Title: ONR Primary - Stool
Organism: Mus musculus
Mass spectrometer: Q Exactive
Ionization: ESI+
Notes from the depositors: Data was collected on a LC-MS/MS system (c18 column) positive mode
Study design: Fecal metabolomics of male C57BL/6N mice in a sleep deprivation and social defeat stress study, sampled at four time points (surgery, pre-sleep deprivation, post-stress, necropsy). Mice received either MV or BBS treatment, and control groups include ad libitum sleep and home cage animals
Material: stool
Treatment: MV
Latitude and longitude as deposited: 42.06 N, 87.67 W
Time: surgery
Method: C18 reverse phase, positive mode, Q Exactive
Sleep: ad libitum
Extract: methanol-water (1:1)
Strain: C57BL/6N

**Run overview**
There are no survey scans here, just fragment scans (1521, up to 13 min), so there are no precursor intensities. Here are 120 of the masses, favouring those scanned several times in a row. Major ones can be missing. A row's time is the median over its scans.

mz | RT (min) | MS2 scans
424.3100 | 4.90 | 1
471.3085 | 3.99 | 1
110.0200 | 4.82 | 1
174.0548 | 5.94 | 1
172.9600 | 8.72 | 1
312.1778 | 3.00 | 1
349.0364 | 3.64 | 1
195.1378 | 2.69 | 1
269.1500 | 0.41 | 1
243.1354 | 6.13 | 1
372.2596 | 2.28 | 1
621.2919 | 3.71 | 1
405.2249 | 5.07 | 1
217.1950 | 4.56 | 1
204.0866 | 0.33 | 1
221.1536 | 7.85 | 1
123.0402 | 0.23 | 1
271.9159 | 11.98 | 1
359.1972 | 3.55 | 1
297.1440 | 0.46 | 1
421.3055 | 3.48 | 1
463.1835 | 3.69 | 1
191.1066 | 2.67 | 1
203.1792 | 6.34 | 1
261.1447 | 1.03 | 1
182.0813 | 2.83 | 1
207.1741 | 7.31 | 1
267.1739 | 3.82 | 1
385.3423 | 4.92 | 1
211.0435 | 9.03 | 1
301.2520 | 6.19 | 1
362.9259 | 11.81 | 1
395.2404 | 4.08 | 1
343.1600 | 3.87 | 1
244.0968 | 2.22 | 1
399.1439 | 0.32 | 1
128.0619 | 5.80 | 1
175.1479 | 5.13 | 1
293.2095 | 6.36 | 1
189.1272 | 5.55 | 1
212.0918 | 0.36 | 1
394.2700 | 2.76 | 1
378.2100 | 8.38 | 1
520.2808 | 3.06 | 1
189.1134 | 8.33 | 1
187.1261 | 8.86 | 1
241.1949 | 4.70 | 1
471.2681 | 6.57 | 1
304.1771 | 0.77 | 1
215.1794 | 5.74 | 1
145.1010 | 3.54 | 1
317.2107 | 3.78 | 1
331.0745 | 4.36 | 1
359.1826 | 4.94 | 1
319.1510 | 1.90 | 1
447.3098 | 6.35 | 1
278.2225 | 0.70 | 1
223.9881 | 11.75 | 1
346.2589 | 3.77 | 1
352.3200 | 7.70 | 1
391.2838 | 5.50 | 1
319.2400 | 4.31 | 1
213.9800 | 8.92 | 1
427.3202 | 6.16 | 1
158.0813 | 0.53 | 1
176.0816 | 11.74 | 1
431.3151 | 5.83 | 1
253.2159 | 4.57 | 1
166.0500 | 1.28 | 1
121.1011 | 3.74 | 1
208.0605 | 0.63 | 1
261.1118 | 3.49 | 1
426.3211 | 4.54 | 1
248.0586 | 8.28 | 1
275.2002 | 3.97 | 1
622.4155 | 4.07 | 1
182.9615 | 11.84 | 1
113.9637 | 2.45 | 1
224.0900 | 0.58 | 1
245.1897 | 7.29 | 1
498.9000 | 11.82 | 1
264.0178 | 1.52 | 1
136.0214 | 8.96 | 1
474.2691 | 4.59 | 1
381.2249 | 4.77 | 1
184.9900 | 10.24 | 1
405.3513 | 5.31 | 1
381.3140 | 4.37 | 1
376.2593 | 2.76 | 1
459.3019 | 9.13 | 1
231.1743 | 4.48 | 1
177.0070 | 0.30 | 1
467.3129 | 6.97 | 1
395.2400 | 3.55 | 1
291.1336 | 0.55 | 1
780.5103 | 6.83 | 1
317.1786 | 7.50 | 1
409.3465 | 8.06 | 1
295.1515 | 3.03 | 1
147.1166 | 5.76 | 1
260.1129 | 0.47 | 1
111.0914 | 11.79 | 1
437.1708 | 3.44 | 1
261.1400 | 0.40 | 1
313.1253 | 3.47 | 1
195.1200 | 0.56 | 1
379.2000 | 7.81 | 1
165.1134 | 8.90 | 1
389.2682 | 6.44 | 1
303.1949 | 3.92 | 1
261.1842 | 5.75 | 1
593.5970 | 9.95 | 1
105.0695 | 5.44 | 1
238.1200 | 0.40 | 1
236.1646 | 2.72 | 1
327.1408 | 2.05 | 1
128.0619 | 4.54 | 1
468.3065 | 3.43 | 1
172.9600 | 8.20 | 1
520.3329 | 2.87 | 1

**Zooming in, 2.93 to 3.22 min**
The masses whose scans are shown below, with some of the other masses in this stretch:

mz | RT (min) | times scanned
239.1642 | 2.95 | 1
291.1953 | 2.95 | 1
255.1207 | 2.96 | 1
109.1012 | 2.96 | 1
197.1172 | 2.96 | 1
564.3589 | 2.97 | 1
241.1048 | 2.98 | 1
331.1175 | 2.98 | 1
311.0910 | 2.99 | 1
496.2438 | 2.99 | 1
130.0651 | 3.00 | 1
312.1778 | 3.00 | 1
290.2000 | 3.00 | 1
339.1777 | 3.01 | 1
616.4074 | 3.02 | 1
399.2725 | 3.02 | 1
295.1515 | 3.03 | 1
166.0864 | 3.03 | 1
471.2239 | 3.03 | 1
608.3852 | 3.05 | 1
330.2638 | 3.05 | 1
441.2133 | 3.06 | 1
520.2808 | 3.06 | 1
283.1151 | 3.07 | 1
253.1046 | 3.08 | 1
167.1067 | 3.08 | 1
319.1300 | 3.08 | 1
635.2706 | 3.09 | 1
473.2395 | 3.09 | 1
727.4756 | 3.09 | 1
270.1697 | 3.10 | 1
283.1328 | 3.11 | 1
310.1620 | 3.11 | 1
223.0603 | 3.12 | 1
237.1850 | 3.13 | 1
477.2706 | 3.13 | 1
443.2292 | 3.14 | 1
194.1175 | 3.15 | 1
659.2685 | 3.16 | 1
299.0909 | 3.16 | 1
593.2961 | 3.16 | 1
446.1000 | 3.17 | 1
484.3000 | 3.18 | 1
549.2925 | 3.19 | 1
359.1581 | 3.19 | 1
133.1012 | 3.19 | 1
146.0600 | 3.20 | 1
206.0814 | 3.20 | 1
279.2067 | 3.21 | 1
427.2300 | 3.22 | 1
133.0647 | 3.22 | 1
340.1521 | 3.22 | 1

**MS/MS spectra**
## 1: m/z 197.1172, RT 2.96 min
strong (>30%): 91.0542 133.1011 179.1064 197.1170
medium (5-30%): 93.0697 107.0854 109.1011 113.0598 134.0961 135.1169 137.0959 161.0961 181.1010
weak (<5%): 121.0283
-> [M+H]+ of C11H16O3. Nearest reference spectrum Loliolide, CC1(C)CC(O)CC2(C)OC(=O)C=C12; the fit is partial, so an isomer is as likely. (Organoheterocyclic compounds / Benzofurans).
Assigned peaks: 197.1170 precursor; 179.1064 C11H15O2+ (H2O lost); 161.0961 C11H13O+ (2 H2O lost); 137.0959 C9H13O+ (C2H4O2 lost); 135.1169 C10H15+ (CH2O3 lost); 133.1011 C10H13+ (CH2O2 + H2O lost); 113.0598 C6H9O2+ (C5H8O lost); 109.1011 C8H13+ (C3H4O3 lost); 107.0854 C8H11+ (C3H6O3 lost); 93.0697 C7H9+; 91.0542 C7H7+

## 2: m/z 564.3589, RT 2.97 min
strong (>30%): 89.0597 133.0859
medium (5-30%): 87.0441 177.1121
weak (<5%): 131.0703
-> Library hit: dodecaethylene glycol; C24H50O13; [M+NH4]+; OCCOCCOCCOCCOCCOCCOCCOCCOCCOCCOCCOCCO. (Organooxygen compounds).
Assigned peaks: 177.1121 C8H17O4+ (*CCOCCOCCOCCO); 133.0859 C6H13O3+ (*CCOCCOCCO); 131.0703 C6H11O3+; 89.0597 C4H9O2+ (*CCOCCO); 87.0441 C4H7O2+

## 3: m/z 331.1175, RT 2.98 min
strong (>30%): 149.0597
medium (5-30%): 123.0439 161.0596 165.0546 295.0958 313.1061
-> Likely formula C18H18O6 ([M+H]+, ion C18H19O6+). Likely class: Furanoid lignans.
Assigned peaks: 313.1061 C18H17O5+ (H2O lost); 295.0958 C18H15O4+ (2 H2O lost); 165.0546 C9H9O3+; 161.0596 C10H9O2+; 149.0597 C9H9O2+; 123.0439 C7H7O2+
Structure candidates for C18H18O6 [M+H]+, most likely first: 3,4-bis[(3,4-dihydroxyphenyl)methyl]oxolan-2-one, O=C1OCC(Cc2ccc(O)c(O)c2)C1Cc1ccc(O)c(O)c1, p=13%; O=C1OCC(Cc2cc(O)cc(O)c2)C1Cc1cc(O)cc(O)c1 (in silico), p=6%; not listed, p=81%

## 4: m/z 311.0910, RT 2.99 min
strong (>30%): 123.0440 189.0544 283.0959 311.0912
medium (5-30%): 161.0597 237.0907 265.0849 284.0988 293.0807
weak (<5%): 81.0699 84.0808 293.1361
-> Ion formula C18H15O5+; adduct and structure open.
Assigned peaks: 311.0912 precursor; 293.0807 C18H13O4+ (H2O lost); 283.0959 C17H15O4+ (CO lost); 265.0849 C17H13O3+ (CH2O2 lost); 237.0907 C16H13O2+ (C2H2O3 lost); 189.0544 C11H9O3+; 161.0597 C10H9O2+; 123.0440 C7H7O2+; 81.0699 C6H9+

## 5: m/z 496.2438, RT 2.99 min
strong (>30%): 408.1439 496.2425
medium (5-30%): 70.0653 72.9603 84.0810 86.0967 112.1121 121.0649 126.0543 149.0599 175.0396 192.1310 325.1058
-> Best ion formula, uncertain: C27H34N3O6+.
Assigned peaks: 496.2425 precursor; 408.1439 C23H22NO6+ (C4H12N2 lost); 175.0396 C10H7O3+; 149.0599 C9H9O2+; 126.0543 C6H8NO2+; 121.0649 C8H9O+; 112.1121 C7H14N+; 86.0967 C5H12N+; 84.0810 C5H10N+; 70.0653 C4H8N+
Structure candidates for C27H33N3O6 [M+H]+, most likely first: COc1cc2cc(OC)c1C=CC(=O)NCCCCNCCCNC(=O)C=Cc1ccc(O)c(c1)O2, p=11%; COc1ccc2cc1Oc1cc(cc(OC)c1O)C=CC(=O)NCCCCNCCCNC(=O)C=C2, p=8%; COc1c2ccc(c1OC)Oc1cc(ccc1O)C=CC(=O)NCCCNCCCCNC(=O)C=C2, p=6%; COc1cc2ccc1Oc1cc(cc(OC)c1O)C=CC(=O)NCCCCNCCCNC(=O)C=C2 (in silico), p=4%; COc1cc2ccc1Oc1cc(cc(OC)c1O)C=CC(=O)NCCCNCCCCNC(=O)C=C2 (in silico), p=3%; not listed, p=68%

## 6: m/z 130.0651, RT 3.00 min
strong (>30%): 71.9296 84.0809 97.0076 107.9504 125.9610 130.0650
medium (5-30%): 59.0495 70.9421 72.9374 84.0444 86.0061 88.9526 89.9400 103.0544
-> Ion formula C9H8N+; adduct and structure open. Another ion of the same compound would help confirm this. Much of the strong signal is not assigned to this ion.

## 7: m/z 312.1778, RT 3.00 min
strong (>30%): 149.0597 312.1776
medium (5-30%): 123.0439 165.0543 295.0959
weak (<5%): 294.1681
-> Best ion formula, uncertain: C14H27NNaO5+. Another ion of the same compound would help confirm this.
Assigned peaks: 312.1776 precursor; 294.1681 C14H25NNaO4+ (H2O lost); 165.0543 C9H9O3+; 149.0597 C9H9O2+; 123.0439 C7H7O2+

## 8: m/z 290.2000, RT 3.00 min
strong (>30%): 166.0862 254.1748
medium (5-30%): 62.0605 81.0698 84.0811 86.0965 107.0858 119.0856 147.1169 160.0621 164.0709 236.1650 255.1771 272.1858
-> By mass alone: 86.0965 C5H12N+, 84.0811 C5H10N+, 81.0698 C6H9+, 62.0605 C2H8NO+.

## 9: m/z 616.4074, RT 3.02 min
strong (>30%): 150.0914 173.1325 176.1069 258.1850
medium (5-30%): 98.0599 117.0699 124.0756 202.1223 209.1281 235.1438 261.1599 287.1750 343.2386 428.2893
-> By mass alone: 173.1325 C13H17+, 150.0914 C9H12NO+, 124.0756 C7H10NO+, 117.0699 C9H9+, 98.0599 C5H8NO+.

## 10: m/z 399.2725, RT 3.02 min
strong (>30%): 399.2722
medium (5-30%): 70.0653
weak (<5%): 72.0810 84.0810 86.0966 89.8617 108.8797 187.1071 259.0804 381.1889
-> By mass alone: 86.0966 C5H12N+, 84.0810 C5H10N+, 72.0810 C4H10N+, 70.0653 C4H8N+. Commonly read as 86.0966 (leucine or isoleucine immonium), 84.0810 (lysine or pipecolate immonium), 70.0653 (proline immonium), though other structures fit.

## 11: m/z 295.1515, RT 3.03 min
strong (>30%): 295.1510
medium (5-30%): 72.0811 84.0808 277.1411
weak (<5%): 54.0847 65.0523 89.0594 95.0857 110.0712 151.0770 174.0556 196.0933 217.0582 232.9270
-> Precursor loses H2O to 277.1411. Formula candidates: C12H19N6O3+, score 0.79. The first would be C12H18N6O3 as [M+H]+. If C12H19N6O3+: fragment formulas: 277.1411 C12H17N6O2+, 110.0712 C5H8N3+, 95.0857 C7H11+, 84.0808 C5H10N+, 72.0811 C4H10N+.

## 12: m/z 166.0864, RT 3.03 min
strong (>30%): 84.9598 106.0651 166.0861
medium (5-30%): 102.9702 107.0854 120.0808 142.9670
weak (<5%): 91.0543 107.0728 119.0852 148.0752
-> Likely formula C9H11NO2 ([M+H]+, ion C9H12NO2+).

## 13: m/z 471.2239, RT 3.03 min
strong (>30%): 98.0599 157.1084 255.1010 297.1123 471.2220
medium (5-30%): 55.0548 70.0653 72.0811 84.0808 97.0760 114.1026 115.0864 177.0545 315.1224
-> By mass alone: 157.1084 C6H13N4O+, 115.0864 C5H11N2O+, 114.1026 C5H12N3+, 98.0599 C5H8NO+, 97.0760 C5H9N2+, 84.0808 C5H10N+, 72.0811 C4H10N+, 70.0653 C4H8N+, 55.0548 C4H7+. Formula candidates: C24H31N4O6+, score 0.22.

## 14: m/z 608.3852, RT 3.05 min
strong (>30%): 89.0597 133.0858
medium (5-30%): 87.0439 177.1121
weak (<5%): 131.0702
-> Tentative: HO-PEG13-OH (C26H54O14, [M+NH4]+), OCCOCCOCCOCCOCCOCCOCCOCCOCCOCCOCCOCCOCCO, or a close isomer.
Assigned peaks: 177.1121 C8H17O4+; 133.0858 C6H13O3+; 89.0597 C4H9O2+; 87.0439 C4H7O2+

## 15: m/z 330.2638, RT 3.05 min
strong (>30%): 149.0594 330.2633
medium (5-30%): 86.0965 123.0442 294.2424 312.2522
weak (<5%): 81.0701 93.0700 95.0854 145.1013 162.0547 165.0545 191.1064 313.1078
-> Likely formula C18H35NO4 ([M+H]+, ion C18H36NO4+).
Assigned peaks: 330.2633 precursor; 312.2522 C18H34NO3+ (H2O lost); 294.2424 C18H32NO2+ (2 H2O lost); 149.0594 C9H9O2+; 145.1013 C11H13+; 123.0442 C7H7O2+; 95.0854 C7H11+; 93.0700 C7H9+; 86.0965 C5H12N+; 81.0701 C6H9+
Structure candidates for C18H35NO4 [M+H]+, most likely first: CC1NC(CCCCCCCCCC(O)CC(=O)O)CCC1O, p=6%; CC(O)C1CCC(CCCCCCCCCC(O)CC(=O)O)N1, p=4%; not listed, p=90%

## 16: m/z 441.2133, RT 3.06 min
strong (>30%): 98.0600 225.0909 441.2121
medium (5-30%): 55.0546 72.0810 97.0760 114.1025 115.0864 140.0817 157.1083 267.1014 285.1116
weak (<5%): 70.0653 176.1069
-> Likely formula C23H28N4O5 ([M+H]+, ion C23H29N4O5+).
Assigned peaks: 441.2121 precursor; 285.1116 C17H17O4+; 267.1014 C17H15O3+; 225.0909 C15H13O2+; 176.1069 C11H14NO+; 157.1083 C6H13N4O+; 140.0817 C6H10N3O+; 115.0864 C5H11N2O+; 114.1025 C5H12N3+; 98.0600 C5H8NO+; 97.0760 C5H9N2+; 72.0810 C4H10N+; 70.0653 C4H8N+; 55.0546 C4H7+
Structure candidates for C23H28N4O5 [M+H]+, most likely first: N=C(N)NCCCCNC(=O)C1c2cc(CCC(=O)O)ccc2OC1c1ccc(O)cc1 (in silico), p=13%; N=C(N)NCCCCNC(=O)C1C(c2ccc(O)cc2)C(C(=O)O)C1c1ccc(O)cc1 (in silico), p=3%; not listed, p=84%

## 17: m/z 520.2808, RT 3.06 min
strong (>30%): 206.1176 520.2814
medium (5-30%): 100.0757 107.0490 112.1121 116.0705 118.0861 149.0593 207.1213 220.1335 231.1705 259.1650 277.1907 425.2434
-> Best ion formula, uncertain: C30H38N3O5+. A better scan would help confirm this.
Assigned peaks: 520.2814 precursor; 425.2434 C25H33N2O4+ (C5H5NO lost); 277.1907 C16H25N2O2+; 259.1650 C12H23N2O4+; 231.1705 C11H23N2O3+; 220.1335 C13H18NO2+; 206.1176 C12H16NO2+; 149.0593 C9H9O2+; 118.0861 C5H12NO2+; 116.0705 C5H10NO2+; 112.1121 C7H14N+; 107.0490 C7H7O+; 100.0757 C5H10NO+

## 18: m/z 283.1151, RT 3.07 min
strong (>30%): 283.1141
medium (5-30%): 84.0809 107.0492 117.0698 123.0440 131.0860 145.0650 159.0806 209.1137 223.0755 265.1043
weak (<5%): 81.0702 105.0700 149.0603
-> Precursor loses H2O to 265.1043, C2H2O3 to 209.1137. By mass alone: 131.0860 C10H11+, 117.0698 C9H9+, 107.0492 C7H7O+, 105.0700 C8H9+, 84.0809 C5H10N+, 81.0702 C6H9+. Commonly read as 84.0809 (lysine or pipecolate immonium), though other structures fit.

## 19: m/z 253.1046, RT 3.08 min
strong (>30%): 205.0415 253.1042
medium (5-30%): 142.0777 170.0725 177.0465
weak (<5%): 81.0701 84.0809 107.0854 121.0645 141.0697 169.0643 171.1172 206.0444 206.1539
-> Best ion formula, uncertain: C11H18NaO5+. Another ion of the same compound would help confirm this.

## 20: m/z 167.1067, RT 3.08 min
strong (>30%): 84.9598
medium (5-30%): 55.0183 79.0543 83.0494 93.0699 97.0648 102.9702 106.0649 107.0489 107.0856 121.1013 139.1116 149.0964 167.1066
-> Ion formula C10H15O2+; adduct and structure open. Much of the strong signal is not assigned to this ion.

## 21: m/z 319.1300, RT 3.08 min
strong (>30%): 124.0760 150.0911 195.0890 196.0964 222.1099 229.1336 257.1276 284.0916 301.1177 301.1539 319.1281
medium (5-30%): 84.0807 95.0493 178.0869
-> Likely calcium adduct ion: CaC13H24N2O3Na+.

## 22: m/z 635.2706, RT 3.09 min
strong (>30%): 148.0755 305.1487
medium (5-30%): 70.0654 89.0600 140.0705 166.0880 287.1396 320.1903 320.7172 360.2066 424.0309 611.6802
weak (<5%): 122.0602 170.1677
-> Best ion formula, uncertain: C31H41N2O12+. What was isolated is the M+2 isotope of that ion.

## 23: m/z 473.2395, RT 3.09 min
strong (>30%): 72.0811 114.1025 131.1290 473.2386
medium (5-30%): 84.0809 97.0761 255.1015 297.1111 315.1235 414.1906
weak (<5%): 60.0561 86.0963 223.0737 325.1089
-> Likely formula C24H32N4O6 ([M+H]+, ion C24H33N4O6+).
Assigned peaks: 473.2386 precursor; 414.1906 C23H28NO6+ (CH5N3 lost); 315.1235 C18H19O5+; 297.1111 C18H17O4+; 255.1015 C16H15O3+; 131.1290 C5H15N4+; 114.1025 C5H12N3+; 97.0761 C5H9N2+; 86.0963 C5H12N+; 84.0809 C5H10N+; 72.0811 C4H10N+

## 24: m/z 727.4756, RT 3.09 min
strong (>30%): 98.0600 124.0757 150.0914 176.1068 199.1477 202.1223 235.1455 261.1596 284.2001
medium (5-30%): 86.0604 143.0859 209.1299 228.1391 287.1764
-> By mass alone: 150.0914 C9H12NO+, 143.0859 C11H11+, 124.0757 C7H10NO+, 98.0600 C5H8NO+, 86.0604 C4H8NO+.

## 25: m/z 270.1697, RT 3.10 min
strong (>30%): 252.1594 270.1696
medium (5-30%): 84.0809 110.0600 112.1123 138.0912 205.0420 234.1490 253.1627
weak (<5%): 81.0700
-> Ion formula C14H24NO4+; adduct and structure open.
Assigned peaks: 270.1696 precursor; 252.1594 C14H22NO3+ (H2O lost); 234.1490 C14H20NO2+ (2 H2O lost); 138.0912 C8H12NO+; 112.1123 C7H14N+; 110.0600 C6H8NO+; 84.0809 C5H10N+; 81.0700 C6H9+
Structure candidates for C14H23NO4 [M+H]+, most likely first: O=C(O)CCCCCCCC(=O)C=CC=NCCO, p=14%; CCCCCCCC(O)=C1C(=O)C(CCO)N=C1O (in silico), p=3%; not listed, p=83%

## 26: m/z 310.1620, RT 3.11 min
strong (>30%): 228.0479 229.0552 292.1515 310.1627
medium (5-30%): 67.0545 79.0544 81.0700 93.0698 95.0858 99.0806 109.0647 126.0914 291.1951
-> Likely formula C14H25NO5 ([M+Na]+, ion C14H25NNaO5+). Another ion of the same compound would help confirm this.
Assigned peaks: 310.1627 precursor; 292.1515 C14H23NNaO4+ (H2O lost); 126.0914 C7H12NO+; 109.0647 C7H9O+; 99.0806 C6H11O+; 95.0858 C7H11+; 93.0698 C7H9+; 81.0700 C6H9+; 79.0544 C6H7+; 67.0545 C5H7+

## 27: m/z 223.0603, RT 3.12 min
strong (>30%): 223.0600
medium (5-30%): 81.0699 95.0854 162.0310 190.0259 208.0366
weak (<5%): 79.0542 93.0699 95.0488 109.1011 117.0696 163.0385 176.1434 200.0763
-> [M+H]+ of C11H10O5; a weak lead is Fraxidin, COc1cc2ccc(=O)oc2c(O)c1OC or something close to it. Likely class: Coumarins and derivatives.
Assigned peaks: 223.0600 precursor; 208.0366 C10H8O5+•; 190.0259 C10H6O4+•; 163.0385 C9H7O3+ (C2H4O2 lost); 162.0310 C9H6O3+•; 117.0696 C9H9+; 95.0488 C6H7O+; 93.0699 C7H9+; 79.0542 C6H7+
Structure candidates for C11H10O5 [M+H]+, most likely first: Fraxidin, COc1cc2ccc(=O)oc2c(O)c1OC, p=26%; Isofraxidin, COc1cc2ccc(=O)oc2c(OC)c1O, p=5%; 6-hydroxy-7,8-dimethoxycoumarin, COc1c(O)cc2ccc(=O)oc2c1OC, p=3%; not listed, p=66%

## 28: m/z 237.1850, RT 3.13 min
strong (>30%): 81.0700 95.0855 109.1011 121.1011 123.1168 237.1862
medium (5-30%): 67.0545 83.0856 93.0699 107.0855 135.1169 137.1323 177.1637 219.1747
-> Ion formula C15H25O2+; adduct and structure open.
Assigned peaks: 237.1862 precursor; 219.1747 C15H23O+ (H2O lost); 177.1637 C13H21+ (C2H4O2 lost); 137.1323 C10H17+; 135.1169 C10H15+; 123.1168 C9H15+; 121.1011 C9H13+; 109.1011 C8H13+; 107.0855 C8H11+; 95.0855 C7H11+; 93.0699 C7H9+; 83.0856 C6H11+; 81.0700 C6H9+; 67.0545 C5H7+

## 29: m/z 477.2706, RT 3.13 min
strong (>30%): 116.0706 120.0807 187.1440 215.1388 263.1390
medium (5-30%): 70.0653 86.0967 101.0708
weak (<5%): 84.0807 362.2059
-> Likely formula C24H36N4O6 ([M+H]+, ion C24H37N4O6+). Likely class: Polypeptides.
Assigned peaks: 362.2059 C19H28N3O4+; 263.1390 C14H19N2O3+; 215.1388 C10H19N2O3+; 187.1440 C9H19N2O2+; 120.0807 C8H10N+; 116.0706 C5H10NO2+; 101.0708 C4H9N2O+; 86.0967 C5H12N+; 84.0807 C5H10N+; 70.0653 C4H8N+
Structure candidates for C24H36N4O6 [M+H]+, most likely first: CCC(C)C(NC(=O)C(N)C(C)O)C(=O)NC(Cc1ccccc1)C(=O)N1CCCC1C(=O)O (in silico), p=19%; CC(C)CC(NC(=O)C(N)C(C)O)C(=O)NC(Cc1ccccc1)C(=O)N1CCCC1C(=O)O (in silico), p=3%; not listed, p=78%

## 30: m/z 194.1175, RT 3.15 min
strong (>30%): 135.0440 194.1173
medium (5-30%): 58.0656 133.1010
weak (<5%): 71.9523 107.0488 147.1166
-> Ion formula C11H16NO2+; adduct and structure open.
Assigned peaks: 194.1173 precursor; 135.0440 C8H7O2+ (C3H9N lost); 133.1010 C10H13+ (CH3NO2 lost); 107.0488 C7H7O+ (C4H9NO lost); 58.0656 C3H8N+

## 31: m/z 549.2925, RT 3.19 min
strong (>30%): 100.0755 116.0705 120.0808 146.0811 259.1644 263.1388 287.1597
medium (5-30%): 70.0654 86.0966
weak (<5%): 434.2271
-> Likely formula C27H40N4O8 ([M+H]+, ion C27H41N4O8+). Likely class: Carboxylic acids and derivatives.
Assigned peaks: 434.2271 C22H32N3O6+; 287.1597 C13H23N2O5+; 263.1388 C14H19N2O3+; 259.1644 C12H23N2O4+; 146.0811 C6H12NO3+; 120.0808 C8H10N+; 116.0705 C5H10NO2+; 100.0755 C5H10NO+; 86.0966 C5H12N+; 70.0654 C4H8N+

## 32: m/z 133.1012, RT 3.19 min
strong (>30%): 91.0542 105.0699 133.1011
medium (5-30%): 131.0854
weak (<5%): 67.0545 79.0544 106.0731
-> Ion formula C10H13+; adduct and structure open.
Assigned peaks: 133.1011 precursor; 105.0699 C8H9+ (C2H4 lost); 91.0542 C7H7+ (C3H6 lost); 79.0544 C6H7+ (C4H6 lost); 67.0545 C5H7+ (C5H6 lost)

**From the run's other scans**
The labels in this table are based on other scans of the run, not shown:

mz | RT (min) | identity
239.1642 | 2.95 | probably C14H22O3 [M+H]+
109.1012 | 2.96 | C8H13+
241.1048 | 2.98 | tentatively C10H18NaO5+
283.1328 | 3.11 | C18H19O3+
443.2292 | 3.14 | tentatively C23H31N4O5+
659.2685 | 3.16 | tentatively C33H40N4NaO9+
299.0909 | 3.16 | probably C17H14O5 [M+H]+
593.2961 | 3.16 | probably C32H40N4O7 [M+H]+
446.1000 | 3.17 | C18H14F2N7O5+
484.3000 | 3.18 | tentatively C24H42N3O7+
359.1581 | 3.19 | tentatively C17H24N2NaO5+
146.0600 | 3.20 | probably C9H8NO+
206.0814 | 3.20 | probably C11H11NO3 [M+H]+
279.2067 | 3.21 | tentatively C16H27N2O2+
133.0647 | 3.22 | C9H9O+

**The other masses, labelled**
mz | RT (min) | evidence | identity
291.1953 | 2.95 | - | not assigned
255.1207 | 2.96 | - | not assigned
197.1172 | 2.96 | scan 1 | tentatively Loliolide or an isomer, C11H16O3 [M+H]+
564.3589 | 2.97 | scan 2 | putatively dodecaethylene glycol, C24H50O13 [M+NH4]+, usually a lab contaminant
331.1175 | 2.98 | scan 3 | probably C18H18O6 [M+H]+
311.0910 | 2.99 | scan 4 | C18H15O5+
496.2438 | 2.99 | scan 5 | tentatively C27H34N3O6+
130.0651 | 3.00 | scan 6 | probably C9H8N+ (the spectrum may be mixed)
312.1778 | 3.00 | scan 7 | tentatively C14H27NNaO5+
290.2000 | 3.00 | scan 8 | not assigned
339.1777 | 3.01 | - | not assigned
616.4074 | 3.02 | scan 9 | not assigned
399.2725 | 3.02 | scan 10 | not assigned
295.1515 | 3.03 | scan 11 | not assigned
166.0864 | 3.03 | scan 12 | probably C9H11NO2 [M+H]+
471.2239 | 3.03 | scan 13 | not assigned
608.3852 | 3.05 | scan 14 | tentatively HO-PEG13-OH or an isomer, C26H54O14 [M+NH4]+, usually a lab contaminant
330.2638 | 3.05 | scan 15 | probably C18H35NO4 [M+H]+
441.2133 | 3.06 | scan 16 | probably C23H28N4O5 [M+H]+
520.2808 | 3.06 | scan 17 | tentatively C30H38N3O5+
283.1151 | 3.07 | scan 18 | not assigned
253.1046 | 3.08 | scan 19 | tentatively C11H18NaO5+
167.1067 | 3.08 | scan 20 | probably C10H15O2+ (the spectrum may be mixed)
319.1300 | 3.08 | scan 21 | probably a calcium adduct ion
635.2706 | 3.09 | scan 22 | perhaps an isotope peak of C31H41N2O12+
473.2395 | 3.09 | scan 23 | probably C24H32N4O6 [M+H]+
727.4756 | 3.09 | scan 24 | not assigned
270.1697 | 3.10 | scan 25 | C14H24NO4+
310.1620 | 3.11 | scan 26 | probably C14H25NO5 [M+Na]+
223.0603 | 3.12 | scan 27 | tentatively Fraxidin or an isomer, C11H10O5 [M+H]+
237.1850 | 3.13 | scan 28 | C15H25O2+
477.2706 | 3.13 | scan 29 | probably C24H36N4O6 [M+H]+
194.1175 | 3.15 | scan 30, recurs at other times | C11H16NO2+ (perhaps background, or a peak's tail)
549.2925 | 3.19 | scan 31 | probably C27H40N4O8 [M+H]+
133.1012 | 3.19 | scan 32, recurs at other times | C10H13+ (perhaps background, or a peak's tail)
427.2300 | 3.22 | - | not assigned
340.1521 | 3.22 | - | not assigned